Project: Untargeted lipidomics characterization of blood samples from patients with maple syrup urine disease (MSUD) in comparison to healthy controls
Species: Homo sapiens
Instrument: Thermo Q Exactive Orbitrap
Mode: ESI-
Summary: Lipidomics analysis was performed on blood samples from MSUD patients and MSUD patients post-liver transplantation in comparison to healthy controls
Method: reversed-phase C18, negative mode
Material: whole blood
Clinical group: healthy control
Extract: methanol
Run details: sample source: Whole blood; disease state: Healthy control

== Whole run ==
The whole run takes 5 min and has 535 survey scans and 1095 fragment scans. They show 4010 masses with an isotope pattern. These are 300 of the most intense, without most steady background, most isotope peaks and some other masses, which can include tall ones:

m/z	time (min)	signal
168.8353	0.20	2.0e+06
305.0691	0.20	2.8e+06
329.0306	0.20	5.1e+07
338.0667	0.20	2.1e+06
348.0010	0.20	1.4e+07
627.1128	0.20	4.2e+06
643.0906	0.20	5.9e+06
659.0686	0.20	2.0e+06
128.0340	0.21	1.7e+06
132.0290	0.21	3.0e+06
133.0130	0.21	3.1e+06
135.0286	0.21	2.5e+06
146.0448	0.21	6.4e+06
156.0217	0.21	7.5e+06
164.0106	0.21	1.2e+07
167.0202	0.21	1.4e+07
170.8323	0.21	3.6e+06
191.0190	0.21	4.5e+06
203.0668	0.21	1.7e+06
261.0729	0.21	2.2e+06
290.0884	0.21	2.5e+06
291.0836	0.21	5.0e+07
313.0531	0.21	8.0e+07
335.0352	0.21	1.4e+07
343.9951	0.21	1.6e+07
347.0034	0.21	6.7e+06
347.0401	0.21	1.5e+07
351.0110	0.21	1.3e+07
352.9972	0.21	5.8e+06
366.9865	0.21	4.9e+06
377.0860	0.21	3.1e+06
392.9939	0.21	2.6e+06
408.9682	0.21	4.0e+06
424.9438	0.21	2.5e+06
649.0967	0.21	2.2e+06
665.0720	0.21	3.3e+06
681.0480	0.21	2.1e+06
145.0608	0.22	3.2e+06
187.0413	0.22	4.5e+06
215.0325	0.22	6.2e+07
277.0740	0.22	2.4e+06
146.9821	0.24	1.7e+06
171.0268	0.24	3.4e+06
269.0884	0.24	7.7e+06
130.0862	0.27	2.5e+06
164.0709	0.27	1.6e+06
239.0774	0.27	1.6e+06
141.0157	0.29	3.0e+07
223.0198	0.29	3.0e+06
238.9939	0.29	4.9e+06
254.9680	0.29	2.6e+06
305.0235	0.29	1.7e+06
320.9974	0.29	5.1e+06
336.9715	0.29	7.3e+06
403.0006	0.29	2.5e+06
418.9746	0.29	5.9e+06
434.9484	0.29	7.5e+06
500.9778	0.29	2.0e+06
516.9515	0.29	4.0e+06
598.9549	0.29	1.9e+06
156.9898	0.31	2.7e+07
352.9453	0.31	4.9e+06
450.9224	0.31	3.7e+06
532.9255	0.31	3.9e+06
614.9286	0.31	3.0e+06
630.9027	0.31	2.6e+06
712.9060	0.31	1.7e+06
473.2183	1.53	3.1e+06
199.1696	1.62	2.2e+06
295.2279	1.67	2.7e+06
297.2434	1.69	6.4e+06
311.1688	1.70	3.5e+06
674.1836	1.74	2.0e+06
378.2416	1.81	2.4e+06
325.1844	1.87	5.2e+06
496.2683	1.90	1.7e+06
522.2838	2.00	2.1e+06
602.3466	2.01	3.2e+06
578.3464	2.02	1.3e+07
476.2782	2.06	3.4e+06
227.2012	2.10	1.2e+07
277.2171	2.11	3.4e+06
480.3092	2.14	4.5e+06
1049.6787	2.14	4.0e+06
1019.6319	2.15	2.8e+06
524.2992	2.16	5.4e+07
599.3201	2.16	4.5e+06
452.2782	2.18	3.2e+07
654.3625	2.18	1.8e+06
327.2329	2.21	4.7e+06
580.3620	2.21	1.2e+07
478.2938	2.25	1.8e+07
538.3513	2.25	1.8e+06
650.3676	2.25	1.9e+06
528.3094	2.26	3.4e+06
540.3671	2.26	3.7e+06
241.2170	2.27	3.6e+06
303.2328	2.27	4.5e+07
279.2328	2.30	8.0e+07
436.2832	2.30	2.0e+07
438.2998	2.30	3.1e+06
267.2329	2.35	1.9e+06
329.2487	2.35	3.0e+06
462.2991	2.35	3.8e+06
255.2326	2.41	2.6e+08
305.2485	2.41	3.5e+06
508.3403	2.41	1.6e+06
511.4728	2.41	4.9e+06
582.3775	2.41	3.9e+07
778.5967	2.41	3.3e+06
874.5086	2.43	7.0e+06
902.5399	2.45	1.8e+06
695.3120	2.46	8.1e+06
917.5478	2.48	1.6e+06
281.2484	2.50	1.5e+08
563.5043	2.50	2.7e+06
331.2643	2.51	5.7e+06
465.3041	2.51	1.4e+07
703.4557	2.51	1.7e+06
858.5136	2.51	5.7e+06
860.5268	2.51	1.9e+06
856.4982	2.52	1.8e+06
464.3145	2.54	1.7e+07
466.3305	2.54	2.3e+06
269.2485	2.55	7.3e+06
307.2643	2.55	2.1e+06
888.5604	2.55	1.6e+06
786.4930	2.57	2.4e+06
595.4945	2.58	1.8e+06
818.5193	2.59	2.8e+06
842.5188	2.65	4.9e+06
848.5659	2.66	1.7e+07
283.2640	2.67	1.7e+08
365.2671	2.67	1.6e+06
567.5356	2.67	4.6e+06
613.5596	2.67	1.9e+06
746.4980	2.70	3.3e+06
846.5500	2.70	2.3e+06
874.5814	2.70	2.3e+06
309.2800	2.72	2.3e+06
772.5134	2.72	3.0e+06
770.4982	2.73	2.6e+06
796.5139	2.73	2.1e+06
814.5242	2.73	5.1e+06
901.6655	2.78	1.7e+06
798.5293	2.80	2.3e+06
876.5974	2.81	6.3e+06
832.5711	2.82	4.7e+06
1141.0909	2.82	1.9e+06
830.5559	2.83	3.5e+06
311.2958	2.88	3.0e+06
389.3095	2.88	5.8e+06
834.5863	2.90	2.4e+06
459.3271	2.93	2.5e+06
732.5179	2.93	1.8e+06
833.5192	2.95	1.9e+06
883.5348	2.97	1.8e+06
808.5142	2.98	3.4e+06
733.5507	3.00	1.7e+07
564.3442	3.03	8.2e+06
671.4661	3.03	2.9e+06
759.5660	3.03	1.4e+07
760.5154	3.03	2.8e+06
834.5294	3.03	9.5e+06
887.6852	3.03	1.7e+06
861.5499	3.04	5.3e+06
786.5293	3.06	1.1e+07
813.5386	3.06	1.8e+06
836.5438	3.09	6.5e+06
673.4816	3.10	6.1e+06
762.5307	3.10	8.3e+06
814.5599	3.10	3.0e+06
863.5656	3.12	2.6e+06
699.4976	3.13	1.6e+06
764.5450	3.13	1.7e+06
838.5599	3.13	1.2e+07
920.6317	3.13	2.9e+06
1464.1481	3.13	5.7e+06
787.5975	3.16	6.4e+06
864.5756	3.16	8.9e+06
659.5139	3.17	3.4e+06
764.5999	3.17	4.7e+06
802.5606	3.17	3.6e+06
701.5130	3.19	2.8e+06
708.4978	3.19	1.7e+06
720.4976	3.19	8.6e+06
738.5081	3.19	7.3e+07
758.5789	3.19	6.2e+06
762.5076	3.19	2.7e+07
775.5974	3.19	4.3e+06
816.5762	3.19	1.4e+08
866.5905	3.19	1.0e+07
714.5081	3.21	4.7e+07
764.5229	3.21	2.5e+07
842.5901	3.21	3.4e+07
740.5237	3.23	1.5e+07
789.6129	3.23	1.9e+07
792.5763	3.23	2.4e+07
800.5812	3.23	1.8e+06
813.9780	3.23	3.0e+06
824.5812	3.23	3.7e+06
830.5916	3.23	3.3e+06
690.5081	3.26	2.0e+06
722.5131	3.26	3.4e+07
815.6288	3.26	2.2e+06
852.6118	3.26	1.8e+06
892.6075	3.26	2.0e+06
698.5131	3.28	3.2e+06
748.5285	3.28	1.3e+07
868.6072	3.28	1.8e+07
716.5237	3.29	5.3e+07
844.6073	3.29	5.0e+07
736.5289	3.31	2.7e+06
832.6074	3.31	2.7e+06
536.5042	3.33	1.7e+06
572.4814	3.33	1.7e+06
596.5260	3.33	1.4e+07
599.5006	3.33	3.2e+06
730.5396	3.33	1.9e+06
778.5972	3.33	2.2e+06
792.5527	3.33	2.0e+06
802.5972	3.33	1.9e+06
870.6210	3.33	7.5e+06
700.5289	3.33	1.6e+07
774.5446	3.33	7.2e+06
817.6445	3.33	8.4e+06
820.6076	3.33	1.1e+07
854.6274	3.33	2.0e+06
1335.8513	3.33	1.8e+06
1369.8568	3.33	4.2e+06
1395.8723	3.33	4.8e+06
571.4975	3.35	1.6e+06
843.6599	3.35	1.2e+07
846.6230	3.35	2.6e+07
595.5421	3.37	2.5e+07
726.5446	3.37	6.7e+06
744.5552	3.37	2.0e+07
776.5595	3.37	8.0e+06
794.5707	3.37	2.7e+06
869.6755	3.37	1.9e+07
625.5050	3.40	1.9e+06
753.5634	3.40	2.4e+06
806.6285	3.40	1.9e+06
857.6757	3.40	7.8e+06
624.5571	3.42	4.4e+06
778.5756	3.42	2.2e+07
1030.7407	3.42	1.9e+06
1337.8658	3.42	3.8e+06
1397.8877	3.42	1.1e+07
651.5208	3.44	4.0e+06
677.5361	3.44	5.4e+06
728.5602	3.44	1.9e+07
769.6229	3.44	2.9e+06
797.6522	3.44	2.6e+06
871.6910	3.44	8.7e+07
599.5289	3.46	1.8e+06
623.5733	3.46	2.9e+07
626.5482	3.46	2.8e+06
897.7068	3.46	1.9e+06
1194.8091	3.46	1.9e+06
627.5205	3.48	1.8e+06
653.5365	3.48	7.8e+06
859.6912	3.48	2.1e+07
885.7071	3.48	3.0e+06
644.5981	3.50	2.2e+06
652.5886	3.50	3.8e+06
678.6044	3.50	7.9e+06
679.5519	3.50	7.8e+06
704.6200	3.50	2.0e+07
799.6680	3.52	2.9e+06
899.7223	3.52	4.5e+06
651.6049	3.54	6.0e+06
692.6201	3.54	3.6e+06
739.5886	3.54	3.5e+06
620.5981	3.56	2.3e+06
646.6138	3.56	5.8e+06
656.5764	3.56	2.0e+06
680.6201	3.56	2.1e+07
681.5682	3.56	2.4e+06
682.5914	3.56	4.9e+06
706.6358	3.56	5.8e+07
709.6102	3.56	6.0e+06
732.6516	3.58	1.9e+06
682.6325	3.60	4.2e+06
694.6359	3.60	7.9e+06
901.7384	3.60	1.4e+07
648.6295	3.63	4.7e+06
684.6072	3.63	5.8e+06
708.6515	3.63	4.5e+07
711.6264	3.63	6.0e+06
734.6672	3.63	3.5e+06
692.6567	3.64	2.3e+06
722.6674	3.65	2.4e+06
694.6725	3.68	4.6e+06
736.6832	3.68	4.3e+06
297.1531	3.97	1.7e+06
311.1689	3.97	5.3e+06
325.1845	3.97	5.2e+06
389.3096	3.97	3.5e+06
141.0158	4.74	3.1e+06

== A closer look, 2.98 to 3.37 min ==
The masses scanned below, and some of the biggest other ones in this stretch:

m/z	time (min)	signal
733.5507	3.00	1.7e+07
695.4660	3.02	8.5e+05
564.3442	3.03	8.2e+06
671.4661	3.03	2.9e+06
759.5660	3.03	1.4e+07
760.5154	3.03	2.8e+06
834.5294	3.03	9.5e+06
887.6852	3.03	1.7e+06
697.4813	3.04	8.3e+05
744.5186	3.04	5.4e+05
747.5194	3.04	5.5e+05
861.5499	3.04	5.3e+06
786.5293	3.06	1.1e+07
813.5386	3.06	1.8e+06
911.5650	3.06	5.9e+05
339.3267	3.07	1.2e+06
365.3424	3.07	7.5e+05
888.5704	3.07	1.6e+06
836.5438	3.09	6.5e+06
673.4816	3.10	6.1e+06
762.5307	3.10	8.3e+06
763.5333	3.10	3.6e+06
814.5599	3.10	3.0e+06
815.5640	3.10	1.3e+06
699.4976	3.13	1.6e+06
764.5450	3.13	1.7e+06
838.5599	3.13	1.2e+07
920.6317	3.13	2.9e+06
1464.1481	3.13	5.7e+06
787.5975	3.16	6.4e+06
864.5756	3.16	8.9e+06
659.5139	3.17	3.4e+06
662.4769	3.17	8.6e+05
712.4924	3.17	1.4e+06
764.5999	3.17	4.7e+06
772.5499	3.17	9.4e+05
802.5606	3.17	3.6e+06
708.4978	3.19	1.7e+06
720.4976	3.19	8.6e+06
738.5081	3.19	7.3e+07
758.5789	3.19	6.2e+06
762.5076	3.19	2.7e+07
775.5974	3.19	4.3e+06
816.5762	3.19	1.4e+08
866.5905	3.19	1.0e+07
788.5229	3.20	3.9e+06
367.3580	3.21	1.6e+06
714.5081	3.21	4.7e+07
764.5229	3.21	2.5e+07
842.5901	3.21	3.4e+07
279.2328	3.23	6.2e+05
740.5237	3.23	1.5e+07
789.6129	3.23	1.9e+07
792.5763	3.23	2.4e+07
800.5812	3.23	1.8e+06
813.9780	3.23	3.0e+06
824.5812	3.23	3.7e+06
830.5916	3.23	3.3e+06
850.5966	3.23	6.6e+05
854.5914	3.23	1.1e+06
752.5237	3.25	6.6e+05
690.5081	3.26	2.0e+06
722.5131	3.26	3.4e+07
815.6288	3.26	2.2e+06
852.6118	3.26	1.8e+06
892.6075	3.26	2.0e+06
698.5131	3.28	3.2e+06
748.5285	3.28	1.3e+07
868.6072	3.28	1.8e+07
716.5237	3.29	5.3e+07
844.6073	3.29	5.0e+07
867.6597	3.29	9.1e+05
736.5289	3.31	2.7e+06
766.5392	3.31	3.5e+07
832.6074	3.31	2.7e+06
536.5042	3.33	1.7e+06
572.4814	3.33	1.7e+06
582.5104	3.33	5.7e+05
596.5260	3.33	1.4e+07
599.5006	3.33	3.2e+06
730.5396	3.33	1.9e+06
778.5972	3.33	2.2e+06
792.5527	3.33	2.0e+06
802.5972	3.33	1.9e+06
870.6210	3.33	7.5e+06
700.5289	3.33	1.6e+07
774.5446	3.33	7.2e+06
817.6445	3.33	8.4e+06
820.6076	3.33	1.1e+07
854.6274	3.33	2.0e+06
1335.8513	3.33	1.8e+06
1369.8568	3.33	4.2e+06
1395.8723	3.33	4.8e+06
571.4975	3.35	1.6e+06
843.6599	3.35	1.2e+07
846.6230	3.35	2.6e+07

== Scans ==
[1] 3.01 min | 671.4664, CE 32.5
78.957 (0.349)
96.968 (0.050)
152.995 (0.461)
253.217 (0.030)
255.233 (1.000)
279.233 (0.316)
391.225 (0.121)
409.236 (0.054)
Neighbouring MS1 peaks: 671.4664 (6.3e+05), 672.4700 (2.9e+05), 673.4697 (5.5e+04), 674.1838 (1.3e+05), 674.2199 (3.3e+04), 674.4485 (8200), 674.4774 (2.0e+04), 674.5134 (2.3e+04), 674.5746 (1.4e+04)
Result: phosphatidic acid; PA 16:0_18:2; C37H69O8P; [M-H]-.
Peaks:
  152.995 C3H6O5P-
  255.233 C16H31O2-
  279.233 C18H31O2-
  391.225 C19H36O6P-
  409.236 C19H38O7P-

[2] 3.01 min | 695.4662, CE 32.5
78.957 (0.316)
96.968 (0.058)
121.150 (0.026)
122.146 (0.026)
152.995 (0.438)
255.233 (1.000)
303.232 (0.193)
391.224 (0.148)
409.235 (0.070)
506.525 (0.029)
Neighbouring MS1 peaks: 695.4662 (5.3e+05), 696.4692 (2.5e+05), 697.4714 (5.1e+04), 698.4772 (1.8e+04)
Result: Lipid: PA 16:0_20:4 (C39H69O8P, [M-H]-). Double-bond positions are not determined.
Peaks:
  152.995 C3H6O5P-
  255.233 C16H31O2-
  303.232 C20H31O2-
  391.224 C19H36O6P-
  409.235 C19H38O7P-

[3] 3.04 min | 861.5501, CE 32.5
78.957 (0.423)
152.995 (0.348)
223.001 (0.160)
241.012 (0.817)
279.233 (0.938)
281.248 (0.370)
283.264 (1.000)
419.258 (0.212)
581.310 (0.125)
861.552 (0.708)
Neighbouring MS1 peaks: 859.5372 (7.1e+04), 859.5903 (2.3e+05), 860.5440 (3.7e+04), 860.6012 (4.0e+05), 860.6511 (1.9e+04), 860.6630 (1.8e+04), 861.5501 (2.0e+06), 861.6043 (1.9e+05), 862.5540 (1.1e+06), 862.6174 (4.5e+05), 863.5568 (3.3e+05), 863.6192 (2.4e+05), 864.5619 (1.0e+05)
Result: phosphatidylinositol; PI 36:2; C45H83O13P; [M-H]-. Sum composition; the individual chains are not resolved.
Peaks:
  152.995 C3H6O5P-
  223.001 C6H8O7P-
  241.012 C6H10O8P-
  279.233 C18H31O2-
  281.248 C18H33O2-
  283.264 C18H35O2-
  419.258 C28H35O3-
  861.552 precursor

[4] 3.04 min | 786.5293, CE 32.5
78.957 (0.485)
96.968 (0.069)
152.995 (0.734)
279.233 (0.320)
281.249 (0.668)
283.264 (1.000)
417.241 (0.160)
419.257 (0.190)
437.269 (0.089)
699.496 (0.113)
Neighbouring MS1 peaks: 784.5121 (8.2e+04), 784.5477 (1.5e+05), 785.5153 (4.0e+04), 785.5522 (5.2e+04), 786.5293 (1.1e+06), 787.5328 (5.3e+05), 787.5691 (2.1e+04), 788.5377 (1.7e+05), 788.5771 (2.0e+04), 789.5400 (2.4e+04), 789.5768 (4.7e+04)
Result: phosphatidylserine; PS 36:2; C42H78NO10P; [M-H]-.
Peaks:
  152.995 C3H6O5P-
  279.233 C18H31O2-
  281.249 C18H33O2-
  283.264 C18H35O2-
  417.241 C28H33O3-
  419.257 C28H35O3-
  699.496 C39H72O8P- (loss of C3H5NO2)

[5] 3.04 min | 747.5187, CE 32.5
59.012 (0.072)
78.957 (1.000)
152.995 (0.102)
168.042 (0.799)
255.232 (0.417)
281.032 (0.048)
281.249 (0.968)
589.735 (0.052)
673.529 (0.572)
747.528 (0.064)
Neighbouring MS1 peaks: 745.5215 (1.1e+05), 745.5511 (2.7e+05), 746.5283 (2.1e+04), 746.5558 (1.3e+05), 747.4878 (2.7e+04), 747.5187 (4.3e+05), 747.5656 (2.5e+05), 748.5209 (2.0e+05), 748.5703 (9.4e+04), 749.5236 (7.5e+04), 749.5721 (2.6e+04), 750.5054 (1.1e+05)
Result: Lipid: PG 16:0_18:1 (C40H77O10P, [M-H]-). Double-bond positions are not determined.
Peaks:
  152.995 C3H6O5P-
  168.042 C8H8O4-•
  255.232 C16H31O2-
  281.249 C18H33O2-

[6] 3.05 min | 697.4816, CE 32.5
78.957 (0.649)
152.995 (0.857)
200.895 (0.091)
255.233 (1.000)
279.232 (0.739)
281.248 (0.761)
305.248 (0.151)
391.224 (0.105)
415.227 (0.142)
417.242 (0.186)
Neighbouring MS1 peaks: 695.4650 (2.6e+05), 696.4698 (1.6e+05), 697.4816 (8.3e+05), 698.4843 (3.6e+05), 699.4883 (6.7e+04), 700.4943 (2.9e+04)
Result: The fragments point to phosphatidic acid: PA 18:1_18:2, C39H71O8P, [M-H]-.
Peaks:
  152.995 C3H6O5P-
  255.233 C16H31O2-
  279.232 C18H31O2-
  281.248 C18H33O2-
  305.248 C20H33O2-
  391.224 C19H36O6P-

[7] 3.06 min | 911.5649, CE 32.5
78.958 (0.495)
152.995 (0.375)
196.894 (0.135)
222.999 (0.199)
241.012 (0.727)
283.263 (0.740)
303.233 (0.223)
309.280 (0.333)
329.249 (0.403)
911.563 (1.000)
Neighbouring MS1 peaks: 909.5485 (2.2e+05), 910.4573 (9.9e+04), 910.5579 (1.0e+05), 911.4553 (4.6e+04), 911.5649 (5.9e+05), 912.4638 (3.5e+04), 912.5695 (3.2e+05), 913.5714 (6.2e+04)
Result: phosphatidylinositol; PI 40:5; C49H85O13P; [M-H]-.
Peaks:
  152.995 C3H6O5P-
  241.012 C6H10O8P-
  283.263 C18H35O2-
  303.233 C20H31O2-
  309.280 C20H37O2-
  911.563 precursor

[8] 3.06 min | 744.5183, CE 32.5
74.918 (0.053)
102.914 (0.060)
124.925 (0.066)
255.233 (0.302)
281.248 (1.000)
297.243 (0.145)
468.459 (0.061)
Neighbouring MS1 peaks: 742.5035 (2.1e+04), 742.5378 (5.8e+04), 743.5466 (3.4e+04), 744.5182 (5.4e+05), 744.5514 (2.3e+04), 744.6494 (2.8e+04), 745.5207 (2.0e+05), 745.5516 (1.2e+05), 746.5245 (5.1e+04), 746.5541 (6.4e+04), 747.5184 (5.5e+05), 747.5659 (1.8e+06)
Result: Best ion formula, uncertain: C40H75NO9P-. Likely class: Glycerophospholipids.
Peaks:
  255.233 C16H31O2-
  281.248 C18H33O2-
  297.243 C18H33O3-
Possible structures for C40H76NO9P [M-H]- (probability):
  CCCCCCCCC=CCCCCCCCC(=O)OC(COC(=O)CCCCCCCCCCCCCCC)COP(=O)(O)OCC(N)C=O (11%)
  CCCCCCC=CCCCCCCCCCC(=O)OCC(COP(=O)(O)OCCNC(=O)CCCCCCCCCCCCC)OC(=O)CC (5%)
  CCCCCCCCC=CCCCCCCCC(=O)OCC(COP(=O)(O)OCCNC(=O)CCCCCCCCCCCCC)OC(=O)CC (4%)
  CCCCCCCCCCCC=CCCCCC(=O)OCC(COP(=O)(O)OCCNC(=O)CCCCCCCCCCCCC)OC(=O)CC (3%)
  something else (77%)

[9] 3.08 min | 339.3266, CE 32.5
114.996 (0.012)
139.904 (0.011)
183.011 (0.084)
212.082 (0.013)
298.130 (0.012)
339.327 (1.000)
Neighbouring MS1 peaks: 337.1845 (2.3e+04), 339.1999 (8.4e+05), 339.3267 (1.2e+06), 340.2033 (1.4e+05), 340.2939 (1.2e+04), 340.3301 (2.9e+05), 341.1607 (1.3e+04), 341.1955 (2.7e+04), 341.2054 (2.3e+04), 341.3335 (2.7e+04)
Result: Best ion formula, uncertain: C22H43O2-. May be an in-source fragment.

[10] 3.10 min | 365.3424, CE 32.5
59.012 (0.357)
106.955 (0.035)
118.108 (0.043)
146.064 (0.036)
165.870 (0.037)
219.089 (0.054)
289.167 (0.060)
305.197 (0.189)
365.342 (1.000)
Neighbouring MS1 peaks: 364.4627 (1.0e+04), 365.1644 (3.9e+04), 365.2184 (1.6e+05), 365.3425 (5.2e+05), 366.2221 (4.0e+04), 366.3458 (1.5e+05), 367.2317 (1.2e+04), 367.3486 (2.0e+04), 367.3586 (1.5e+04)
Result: Best ion formula, uncertain: C24H45O2-. This ion alone may not settle the call.

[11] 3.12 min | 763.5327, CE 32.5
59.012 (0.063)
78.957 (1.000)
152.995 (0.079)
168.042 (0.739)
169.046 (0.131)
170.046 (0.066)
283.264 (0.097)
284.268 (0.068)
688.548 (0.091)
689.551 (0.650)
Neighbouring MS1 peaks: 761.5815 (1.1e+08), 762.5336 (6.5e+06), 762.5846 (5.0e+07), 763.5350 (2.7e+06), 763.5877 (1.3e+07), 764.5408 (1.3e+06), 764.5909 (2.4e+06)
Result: The ion is C40H77NO10P-. The selected precursor is its M+1 isotope peak. The spectrum may be mixed.

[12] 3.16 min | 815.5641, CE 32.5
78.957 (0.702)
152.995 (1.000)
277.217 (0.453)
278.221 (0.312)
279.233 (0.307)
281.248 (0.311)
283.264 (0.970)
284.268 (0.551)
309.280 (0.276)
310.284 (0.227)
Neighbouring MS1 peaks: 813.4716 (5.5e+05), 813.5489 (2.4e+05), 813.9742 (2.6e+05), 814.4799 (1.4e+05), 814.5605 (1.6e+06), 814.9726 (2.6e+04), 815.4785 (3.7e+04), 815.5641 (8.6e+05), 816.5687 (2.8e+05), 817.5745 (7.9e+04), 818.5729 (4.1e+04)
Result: [M-H]- of PS 38:2, C44H82NO10P. The selected precursor is its M+1 isotope peak.

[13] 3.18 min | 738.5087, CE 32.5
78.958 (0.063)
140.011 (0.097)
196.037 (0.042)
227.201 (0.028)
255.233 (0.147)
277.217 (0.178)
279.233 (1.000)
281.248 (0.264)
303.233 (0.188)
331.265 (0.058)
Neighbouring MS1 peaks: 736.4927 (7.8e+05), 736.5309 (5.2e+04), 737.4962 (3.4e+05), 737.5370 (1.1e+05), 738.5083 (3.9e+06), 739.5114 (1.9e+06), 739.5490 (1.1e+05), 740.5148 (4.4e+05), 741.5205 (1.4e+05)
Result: [M-H]- of PE 18:2_18:2, C41H74NO8P (rule-based lipid annotation). Chain lengths come from the fragments; sn-positions and double-bond positions are open.
Peaks:
  140.011 C2H7NO4P-
  196.037 C5H11NO5P-
  255.233 C16H31O2-
  277.217 C18H29O2-
  279.233 C18H31O2-
  281.248 C18H33O2-
  303.233 C20H31O2-

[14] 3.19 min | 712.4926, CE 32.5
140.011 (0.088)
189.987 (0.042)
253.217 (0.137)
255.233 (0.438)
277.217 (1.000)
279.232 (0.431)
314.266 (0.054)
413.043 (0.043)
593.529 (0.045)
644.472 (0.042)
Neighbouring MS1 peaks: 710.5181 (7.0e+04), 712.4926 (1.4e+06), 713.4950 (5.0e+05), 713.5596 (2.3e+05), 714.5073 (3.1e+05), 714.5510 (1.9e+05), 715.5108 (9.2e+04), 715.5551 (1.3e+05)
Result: The fragments point to phosphatidylethanolamine: PE 16:0_18:3, C39H72NO8P, [M-H]-.
Peaks:
  140.011 C2H7NO4P-
  253.217 C16H29O2-
  255.233 C16H31O2-
  277.217 C18H29O2-
  279.232 C18H31O2-

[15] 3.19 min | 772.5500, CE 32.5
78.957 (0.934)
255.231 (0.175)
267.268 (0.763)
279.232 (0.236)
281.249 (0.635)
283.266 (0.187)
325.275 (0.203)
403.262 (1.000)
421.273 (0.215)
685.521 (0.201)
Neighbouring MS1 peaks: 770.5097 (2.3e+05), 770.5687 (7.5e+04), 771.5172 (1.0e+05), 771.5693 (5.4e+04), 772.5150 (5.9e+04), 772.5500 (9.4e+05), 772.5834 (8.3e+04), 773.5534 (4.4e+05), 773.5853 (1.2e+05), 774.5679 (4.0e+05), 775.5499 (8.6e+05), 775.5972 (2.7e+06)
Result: Tentatively the lipid PS O-36:2 (C42H80NO9P, [M-H]-).
Peaks:
  255.231 C16H31O2-
  267.268 C18H35O-
  279.232 C18H31O2-
  325.275 C20H37O3-
  403.262 C28H35O2-
  421.273 C28H37O3-

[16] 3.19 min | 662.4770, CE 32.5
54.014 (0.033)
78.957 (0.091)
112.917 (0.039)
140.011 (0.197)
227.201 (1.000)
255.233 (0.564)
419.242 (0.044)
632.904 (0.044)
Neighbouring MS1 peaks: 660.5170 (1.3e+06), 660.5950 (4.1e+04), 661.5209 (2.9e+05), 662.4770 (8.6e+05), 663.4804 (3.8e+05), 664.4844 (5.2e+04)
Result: Level 3: PE 14:0_16:0 | C35H70NO8P | [M-H]-.
Peaks:
  140.011 C2H7NO4P-
  227.201 C14H27O2-
  255.233 C16H31O2-

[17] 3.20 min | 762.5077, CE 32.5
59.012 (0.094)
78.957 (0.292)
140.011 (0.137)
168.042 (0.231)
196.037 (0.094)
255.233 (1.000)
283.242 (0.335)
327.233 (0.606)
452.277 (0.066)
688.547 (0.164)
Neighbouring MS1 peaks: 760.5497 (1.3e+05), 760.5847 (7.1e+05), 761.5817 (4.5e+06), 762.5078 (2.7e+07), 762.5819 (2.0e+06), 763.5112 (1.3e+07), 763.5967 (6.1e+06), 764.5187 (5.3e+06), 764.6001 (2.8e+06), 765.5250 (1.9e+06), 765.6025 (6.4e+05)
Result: PE 16:0_22:6, C43H74NO8P, [M-H]-; phosphatidylethanolamine by its class-specific fragments.
Peaks:
  140.011 C2H7NO4P-
  168.042 C4H11NO4P-
  196.037 C5H11NO5P-
  255.233 C16H31O2-
  283.242 C21H31-
  452.277 C21H43NO7P-

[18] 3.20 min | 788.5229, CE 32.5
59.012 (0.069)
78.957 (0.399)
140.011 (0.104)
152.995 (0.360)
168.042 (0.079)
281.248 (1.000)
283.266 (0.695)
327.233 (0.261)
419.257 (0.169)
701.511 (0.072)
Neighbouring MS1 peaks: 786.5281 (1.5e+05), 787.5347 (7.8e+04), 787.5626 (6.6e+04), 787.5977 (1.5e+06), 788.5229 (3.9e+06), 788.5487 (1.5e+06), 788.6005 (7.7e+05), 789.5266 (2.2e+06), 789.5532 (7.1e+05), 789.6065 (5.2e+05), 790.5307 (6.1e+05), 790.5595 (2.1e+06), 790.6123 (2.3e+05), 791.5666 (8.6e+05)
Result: PE 18:1_22:6, C45H76NO8P, [M-H]-; phosphatidylethanolamine by its class-specific fragments.
Peaks:
  140.011 C2H7NO4P-
  152.995 C3H6O5P-
  168.042 C4H11NO4P-
  281.248 C18H33O2-
  419.257 C28H35O3-

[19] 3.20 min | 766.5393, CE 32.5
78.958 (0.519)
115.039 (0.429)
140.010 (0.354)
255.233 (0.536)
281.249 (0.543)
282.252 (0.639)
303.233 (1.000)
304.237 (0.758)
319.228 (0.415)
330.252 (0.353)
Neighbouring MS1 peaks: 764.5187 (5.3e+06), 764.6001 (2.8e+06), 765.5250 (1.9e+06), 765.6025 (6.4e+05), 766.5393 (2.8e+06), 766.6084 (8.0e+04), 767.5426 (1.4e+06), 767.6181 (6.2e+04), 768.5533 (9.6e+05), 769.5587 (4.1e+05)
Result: Probably PE 38:4, C43H78NO8P, as [M-H]-.

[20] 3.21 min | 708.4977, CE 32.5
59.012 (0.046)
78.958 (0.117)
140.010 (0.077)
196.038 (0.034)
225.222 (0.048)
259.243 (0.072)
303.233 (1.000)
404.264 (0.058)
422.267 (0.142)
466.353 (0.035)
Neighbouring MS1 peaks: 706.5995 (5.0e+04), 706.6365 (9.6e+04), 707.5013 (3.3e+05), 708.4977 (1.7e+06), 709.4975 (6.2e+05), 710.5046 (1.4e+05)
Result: Likely formula C40H72NO7P ([M-H]-, ion C40H71NO7P-).
Peaks:
  140.010 C2H7NO4P-
  225.222 C15H29O-
  259.243 C19H31-
  422.267 C20H41NO6P-

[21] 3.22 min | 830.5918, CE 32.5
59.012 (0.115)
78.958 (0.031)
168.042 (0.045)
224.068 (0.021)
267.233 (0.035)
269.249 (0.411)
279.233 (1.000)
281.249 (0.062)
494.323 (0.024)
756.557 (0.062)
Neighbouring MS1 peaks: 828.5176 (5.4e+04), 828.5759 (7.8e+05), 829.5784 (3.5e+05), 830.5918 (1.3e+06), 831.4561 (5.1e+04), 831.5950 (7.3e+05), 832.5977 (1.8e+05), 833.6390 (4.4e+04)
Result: Lipid: PC 17:0_18:2 (C43H82NO8P, [M+CH3COO]-).
Peaks:
  168.042 C4H11NO4P-
  269.249 C17H33O2-
  279.233 C18H31O2-
  281.249 C18H33O2-

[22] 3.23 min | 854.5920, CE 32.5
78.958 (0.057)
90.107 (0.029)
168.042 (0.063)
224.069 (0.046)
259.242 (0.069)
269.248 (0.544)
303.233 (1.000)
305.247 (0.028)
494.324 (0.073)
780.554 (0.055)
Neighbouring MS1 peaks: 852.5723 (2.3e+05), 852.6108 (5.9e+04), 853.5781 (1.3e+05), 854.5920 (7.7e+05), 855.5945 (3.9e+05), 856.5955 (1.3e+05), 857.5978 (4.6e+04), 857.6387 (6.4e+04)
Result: Level 3: PC 17:0_20:4 | C45H82NO8P | [M+CH3COO]-.
Peaks:
  168.042 C4H11NO4P-
  224.069 C7H15NO5P-
  259.242 C19H31-
  269.248 C17H33O2-
  303.233 C20H31O2-
  494.324 C24H49NO7P-
  780.554 C44H79NO8P- (loss of C3H6O2)

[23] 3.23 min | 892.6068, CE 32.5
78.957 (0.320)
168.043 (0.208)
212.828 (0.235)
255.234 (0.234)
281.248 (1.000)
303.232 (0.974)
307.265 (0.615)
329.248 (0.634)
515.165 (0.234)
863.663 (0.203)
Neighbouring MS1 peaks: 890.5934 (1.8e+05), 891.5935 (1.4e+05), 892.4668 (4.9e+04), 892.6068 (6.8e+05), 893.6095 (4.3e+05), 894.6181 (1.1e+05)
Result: Best ion formula, uncertain: C50H87NO10P-.
Peaks:
  168.043 C4H11NO4P-
  281.248 C18H33O2-
  303.232 C20H31O2-
  329.248 C22H33O2-

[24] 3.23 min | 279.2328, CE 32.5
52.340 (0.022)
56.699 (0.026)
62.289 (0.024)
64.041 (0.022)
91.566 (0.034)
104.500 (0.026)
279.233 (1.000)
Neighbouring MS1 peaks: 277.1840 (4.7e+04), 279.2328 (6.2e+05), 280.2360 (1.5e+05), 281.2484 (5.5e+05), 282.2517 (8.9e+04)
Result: The ion is C18H31O2-. May be an in-source fragment.

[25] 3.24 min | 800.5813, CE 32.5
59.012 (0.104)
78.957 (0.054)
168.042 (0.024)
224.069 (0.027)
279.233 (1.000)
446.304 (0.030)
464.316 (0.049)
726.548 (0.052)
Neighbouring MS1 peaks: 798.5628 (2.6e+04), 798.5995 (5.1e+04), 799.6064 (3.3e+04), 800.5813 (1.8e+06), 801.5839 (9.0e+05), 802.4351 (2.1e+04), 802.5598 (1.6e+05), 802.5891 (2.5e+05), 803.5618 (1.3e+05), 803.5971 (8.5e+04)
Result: Likely formula C42H80NO7P ([M+CH3COO]-, ion C44H83NO9P-). Likely class: Glycerophospholipids.
Peaks:
  279.233 C18H31O2-

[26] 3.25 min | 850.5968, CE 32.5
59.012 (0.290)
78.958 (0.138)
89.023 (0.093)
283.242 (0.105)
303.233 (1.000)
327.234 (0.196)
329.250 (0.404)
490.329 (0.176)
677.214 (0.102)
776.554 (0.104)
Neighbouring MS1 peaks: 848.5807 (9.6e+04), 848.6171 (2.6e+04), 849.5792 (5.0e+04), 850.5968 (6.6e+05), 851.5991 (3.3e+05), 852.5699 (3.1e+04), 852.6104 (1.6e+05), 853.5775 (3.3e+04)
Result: [M+CH3COO]- of PC O-38:6, C46H82NO7P.
Peaks:
  283.242 C21H31-
  303.233 C20H31O2-
  490.329 C25H49NO6P-

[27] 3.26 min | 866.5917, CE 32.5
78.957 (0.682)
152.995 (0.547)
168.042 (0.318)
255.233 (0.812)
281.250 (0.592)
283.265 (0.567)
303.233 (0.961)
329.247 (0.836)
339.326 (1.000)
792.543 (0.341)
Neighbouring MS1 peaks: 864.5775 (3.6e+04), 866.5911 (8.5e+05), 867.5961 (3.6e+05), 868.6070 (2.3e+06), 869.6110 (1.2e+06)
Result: Likely formula C48H86NO10P ([M-H]-, ion C48H85NO10P-). Likely class: Glycerophospholipids.
Peaks:
  152.995 C3H6O5P-
  168.042 C4H11NO4P-
  255.233 C16H31O2-
  329.247 C22H33O2-
  339.326 C22H43O2-

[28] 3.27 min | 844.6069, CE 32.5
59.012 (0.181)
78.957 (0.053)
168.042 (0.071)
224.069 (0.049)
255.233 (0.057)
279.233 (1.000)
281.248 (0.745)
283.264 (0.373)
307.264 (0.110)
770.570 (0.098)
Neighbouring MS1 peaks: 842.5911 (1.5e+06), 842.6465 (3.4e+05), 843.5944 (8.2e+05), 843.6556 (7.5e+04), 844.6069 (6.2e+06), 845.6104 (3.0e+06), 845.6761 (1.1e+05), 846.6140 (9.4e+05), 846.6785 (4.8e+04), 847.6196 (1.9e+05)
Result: Level 3: PC 36:2 | C44H84NO8P | [M+CH3COO]-.
Peaks:
  168.042 C4H11NO4P-
  224.069 C7H15NO5P-
  255.233 C16H31O2-
  279.233 C18H31O2-
  281.248 C18H33O2-
  283.264 C18H35O2-
  307.264 C20H35O2-
  770.570 C43H81NO8P- (loss of C3H6O2)

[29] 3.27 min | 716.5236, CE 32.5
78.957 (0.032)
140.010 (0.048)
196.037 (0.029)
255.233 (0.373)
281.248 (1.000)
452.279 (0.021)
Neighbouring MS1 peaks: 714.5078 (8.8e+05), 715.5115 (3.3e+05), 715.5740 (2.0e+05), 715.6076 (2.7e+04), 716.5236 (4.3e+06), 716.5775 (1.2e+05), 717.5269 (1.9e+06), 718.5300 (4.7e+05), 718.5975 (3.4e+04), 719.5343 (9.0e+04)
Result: [M-H]- of PE 16:0_18:1, C39H76NO8P (rule-based lipid annotation).
Peaks:
  140.010 C2H7NO4P-
  255.233 C16H31O2-
  281.248 C18H33O2-

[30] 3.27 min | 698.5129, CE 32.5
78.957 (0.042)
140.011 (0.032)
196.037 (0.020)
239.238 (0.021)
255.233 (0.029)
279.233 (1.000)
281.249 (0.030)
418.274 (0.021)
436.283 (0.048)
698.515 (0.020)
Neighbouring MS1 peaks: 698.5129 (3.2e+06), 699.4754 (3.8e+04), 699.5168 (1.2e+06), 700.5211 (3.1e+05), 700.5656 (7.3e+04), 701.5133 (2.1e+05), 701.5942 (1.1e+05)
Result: Likely formula C39H74NO7P ([M-H]-, ion C39H73NO7P-). Likely class: Glycerophospholipids.
Peaks:
  279.233 C18H31O2-
  436.283 C21H43NO6P-
  698.515 precursor

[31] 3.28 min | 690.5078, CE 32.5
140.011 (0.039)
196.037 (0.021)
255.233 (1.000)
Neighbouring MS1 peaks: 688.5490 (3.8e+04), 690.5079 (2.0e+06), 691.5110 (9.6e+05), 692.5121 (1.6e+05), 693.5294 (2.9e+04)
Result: Fragments are those of a phosphatidylethanolamine. Mass fits PE 16:0_16:0, C37H74NO8P, as [M-H]-.
Peaks:
  255.233 C16H31O2-

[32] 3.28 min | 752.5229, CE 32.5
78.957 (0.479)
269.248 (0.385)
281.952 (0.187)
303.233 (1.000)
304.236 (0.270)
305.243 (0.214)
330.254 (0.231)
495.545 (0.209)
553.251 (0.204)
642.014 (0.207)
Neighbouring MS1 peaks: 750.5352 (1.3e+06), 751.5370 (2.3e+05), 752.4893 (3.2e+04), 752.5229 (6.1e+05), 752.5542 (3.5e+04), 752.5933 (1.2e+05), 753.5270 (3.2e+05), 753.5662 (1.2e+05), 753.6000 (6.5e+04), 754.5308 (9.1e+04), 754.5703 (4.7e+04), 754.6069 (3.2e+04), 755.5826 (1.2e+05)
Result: Best ion formula, uncertain: C42H75NO8P-.

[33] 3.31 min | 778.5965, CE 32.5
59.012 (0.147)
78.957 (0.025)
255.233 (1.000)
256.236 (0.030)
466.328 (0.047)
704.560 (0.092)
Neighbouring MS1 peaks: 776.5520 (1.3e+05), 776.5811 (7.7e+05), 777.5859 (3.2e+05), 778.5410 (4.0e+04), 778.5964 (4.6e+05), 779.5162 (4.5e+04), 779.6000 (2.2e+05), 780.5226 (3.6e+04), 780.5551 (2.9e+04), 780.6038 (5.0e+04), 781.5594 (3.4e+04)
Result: Likely formula C40H82NO7P ([M+CH3COO]-, ion C42H85NO9P-). Likely class: Glycerophospholipids.
Peaks:
  255.233 C16H31O2-
  466.328 C23H49NO6P-
  704.560 C39H79NO7P- (loss of C3H6O2)

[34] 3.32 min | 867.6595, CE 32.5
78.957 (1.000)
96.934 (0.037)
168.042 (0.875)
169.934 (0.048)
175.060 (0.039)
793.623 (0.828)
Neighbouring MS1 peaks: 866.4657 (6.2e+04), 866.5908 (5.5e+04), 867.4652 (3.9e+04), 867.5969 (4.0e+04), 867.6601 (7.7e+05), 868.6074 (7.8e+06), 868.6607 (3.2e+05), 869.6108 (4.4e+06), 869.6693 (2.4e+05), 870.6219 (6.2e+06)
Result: The ion is C49H92N2O8P-.

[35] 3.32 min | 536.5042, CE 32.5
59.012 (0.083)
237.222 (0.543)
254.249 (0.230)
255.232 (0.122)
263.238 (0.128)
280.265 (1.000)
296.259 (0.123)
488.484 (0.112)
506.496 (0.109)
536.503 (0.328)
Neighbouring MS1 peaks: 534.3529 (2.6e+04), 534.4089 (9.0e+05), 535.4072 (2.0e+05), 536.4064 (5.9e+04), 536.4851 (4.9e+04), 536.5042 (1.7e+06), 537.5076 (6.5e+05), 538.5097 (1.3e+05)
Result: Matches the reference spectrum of Cer 34:1;O2: C34H67NO3, ion [M-H]-. Class: ceramide.
Peaks:
  237.222 C16H29O-
  254.249 C16H32NO-
  255.232 C16H31O2-
  263.238 C18H31O-
  280.265 C18H34NO-
  296.259 C18H34NO2-
  536.503 precursor

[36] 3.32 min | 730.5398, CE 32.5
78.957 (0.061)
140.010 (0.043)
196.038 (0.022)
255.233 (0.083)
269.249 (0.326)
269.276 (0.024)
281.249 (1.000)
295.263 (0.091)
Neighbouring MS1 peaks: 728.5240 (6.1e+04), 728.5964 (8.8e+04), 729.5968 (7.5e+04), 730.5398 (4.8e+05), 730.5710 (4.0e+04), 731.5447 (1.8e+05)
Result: [M-H]- of PE 17:0_18:1, C40H78NO8P (rule-based lipid annotation).
Peaks:
  140.010 C2H7NO4P-
  255.233 C16H31O2-
  269.249 C17H33O2-
  281.249 C18H33O2-
  295.263 C19H35O2-

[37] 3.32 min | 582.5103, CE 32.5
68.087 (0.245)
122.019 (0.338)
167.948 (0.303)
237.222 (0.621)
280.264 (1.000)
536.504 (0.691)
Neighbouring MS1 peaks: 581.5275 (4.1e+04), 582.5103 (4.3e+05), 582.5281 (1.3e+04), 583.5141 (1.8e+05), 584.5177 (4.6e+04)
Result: Elutes with scan 35, and together they fit one molecule, C34H67NO3, as [M-H]- there and [M+HCOO]- here. That would make the ion C35H68NO5-.
Peaks:
  237.222 C16H29O-
  280.264 C18H34NO-
  536.504 C34H66NO3- (loss of CH2O2)

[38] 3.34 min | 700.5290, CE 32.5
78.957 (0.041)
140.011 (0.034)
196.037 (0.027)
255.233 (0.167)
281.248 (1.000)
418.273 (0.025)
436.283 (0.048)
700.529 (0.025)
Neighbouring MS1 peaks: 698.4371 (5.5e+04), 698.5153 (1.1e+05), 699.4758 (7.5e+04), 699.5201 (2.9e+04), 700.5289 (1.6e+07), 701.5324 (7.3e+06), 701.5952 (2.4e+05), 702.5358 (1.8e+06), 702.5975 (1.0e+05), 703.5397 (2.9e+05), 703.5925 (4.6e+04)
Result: Likely formula C39H76NO7P ([M-H]-, ion C39H75NO7P-). Likely class: Glycerophospholipids.
Peaks:
  255.233 C16H31O2-
  281.248 C18H33O2-
  436.283 C21H43NO6P-
  700.529 precursor

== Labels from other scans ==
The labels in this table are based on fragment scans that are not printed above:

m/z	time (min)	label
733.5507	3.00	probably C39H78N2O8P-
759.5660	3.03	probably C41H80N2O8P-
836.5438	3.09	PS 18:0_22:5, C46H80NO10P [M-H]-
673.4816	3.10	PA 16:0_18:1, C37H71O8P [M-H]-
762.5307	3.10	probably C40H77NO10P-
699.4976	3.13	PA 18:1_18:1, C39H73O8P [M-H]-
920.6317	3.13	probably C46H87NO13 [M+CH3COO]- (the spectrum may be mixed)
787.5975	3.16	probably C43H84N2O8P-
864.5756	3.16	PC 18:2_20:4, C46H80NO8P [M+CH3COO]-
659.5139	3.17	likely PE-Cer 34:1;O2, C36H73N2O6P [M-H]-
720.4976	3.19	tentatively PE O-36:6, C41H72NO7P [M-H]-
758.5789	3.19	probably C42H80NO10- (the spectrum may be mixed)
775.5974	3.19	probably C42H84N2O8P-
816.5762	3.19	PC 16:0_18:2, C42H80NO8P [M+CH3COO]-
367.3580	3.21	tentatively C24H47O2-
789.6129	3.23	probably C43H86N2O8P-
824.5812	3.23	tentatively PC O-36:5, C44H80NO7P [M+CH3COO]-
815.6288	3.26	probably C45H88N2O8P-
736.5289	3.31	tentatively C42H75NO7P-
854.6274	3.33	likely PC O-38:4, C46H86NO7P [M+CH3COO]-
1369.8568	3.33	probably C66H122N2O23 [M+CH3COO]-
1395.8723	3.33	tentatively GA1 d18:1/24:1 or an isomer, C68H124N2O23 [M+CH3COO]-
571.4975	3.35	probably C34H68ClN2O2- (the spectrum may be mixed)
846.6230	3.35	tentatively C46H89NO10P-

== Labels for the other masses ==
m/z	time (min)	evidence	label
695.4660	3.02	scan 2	PA 16:0_20:4, C39H69O8P [M-H]-
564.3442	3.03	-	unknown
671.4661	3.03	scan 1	PA 16:0_18:2, C37H69O8P [M-H]-
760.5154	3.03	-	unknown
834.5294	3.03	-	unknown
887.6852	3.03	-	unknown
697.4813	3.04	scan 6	PA 18:1_18:2, C39H71O8P [M-H]-
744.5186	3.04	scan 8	tentatively C40H75NO9P-
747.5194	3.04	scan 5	PG 16:0_18:1 or its isomer BMP, C40H77O10P [M-H]-
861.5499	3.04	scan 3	PI 36:2, C45H83O13P [M-H]-
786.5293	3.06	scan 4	PS 36:2, C42H78NO10P [M-H]-
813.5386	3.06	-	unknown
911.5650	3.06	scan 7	PI 40:5, C49H85O13P [M-H]-
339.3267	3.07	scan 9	tentatively C22H43O2-
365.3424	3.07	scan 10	tentatively C24H45O2-
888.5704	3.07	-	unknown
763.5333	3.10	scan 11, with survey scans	probably an isotope peak of 762.5307
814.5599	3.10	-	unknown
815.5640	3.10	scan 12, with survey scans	probably an isotope peak of 814.5599
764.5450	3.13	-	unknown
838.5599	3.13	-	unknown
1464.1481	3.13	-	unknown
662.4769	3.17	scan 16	PE 14:0_16:0, C35H70NO8P [M-H]-
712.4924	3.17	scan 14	PE 16:0_18:3, C39H72NO8P [M-H]-
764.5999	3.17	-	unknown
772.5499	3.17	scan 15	tentatively PS O-36:2, C42H80NO9P [M-H]-
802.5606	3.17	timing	probably [M+HCOO]- of the molecule that gives 816.5762 (PC 16:0_18:2)
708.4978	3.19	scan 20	probably C40H72NO7P [M-H]-
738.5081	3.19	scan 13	PE 18:2_18:2, C41H74NO8P [M-H]-
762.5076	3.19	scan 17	PE 16:0_22:6, C43H74NO8P [M-H]-
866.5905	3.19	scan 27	probably C48H86NO10P [M-H]-
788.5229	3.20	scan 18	PE 18:1_22:6, C45H76NO8P [M-H]-
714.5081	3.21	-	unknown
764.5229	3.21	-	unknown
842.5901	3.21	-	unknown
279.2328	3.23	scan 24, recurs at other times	probably C18H31O2- (perhaps background, or a peak's tail)
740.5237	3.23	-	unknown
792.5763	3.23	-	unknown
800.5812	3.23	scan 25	probably C42H80NO7P [M+CH3COO]-
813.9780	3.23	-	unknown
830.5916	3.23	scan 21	PC 17:0_18:2, C43H82NO8P [M+CH3COO]-
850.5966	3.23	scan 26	PC O-38:6, C46H82NO7P [M+CH3COO]-
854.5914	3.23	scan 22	PC 17:0_20:4, C45H82NO8P [M+CH3COO]-
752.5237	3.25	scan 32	tentatively C42H75NO8P-
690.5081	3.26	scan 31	PE 16:0_16:0, C37H74NO8P [M-H]-
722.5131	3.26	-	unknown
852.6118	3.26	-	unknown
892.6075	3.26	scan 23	tentatively C50H87NO10P-
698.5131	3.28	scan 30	probably C39H74NO7P [M-H]-
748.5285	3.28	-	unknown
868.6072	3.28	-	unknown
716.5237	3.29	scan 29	PE 16:0_18:1, C39H76NO8P [M-H]-
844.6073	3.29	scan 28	PC 36:2, C44H84NO8P [M+CH3COO]-
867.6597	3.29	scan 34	probably C49H92N2O8P-
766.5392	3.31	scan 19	likely PE 38:4, C43H78NO8P [M-H]-
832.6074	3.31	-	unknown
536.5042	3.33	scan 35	putatively Cer 34:1;O2, C34H67NO3 [M-H]-
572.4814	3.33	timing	probably [M+Cl]- of the molecule that gives 536.5042 (putatively Cer 34:1;O2)
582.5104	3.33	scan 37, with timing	probably [M+HCOO]- of the molecule that gives 536.5042 (putatively Cer 34:1;O2)
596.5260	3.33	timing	probably [M+CH3COO]- of the molecule that gives 536.5042 (putatively Cer 34:1;O2)
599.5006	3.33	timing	probably [M+NO3]- of the molecule that gives 536.5042 (putatively Cer 34:1;O2)
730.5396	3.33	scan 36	PE 17:0_18:1, C40H78NO8P [M-H]-
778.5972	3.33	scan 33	probably C40H82NO7P [M+CH3COO]-
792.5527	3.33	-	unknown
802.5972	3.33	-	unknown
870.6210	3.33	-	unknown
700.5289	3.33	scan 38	probably C39H76NO7P [M-H]-
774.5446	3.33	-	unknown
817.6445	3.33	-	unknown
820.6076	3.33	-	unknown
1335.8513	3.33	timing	probably [M-H]- of the molecule that gives 1395.8723 (tentatively GA1 d18:1/24:1 or an isomer)
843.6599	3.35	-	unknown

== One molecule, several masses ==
- At 3.19 min, 2 masses probably come from one molecule, PC 16:0_18:2 (C42H80NO8P): 816.5762 [M+CH3COO]- and 802.5606 [M+HCOO]-.
- At 3.33 min, 5 masses probably come from one molecule, putatively Cer 34:1;O2 (C34H67NO3): 536.5042 [M-H]-, 582.5104 [M+HCOO]-, 596.5260 [M+CH3COO]-, 572.4814 [M+Cl]- and 599.5006 [M+NO3]-.
- At 3.33 min, 2 masses probably come from one molecule, tentatively GA1 d18:1/24:1 or an isomer (C68H124N2O23): 1395.8723 [M+CH3COO]- and 1335.8513 [M-H]-.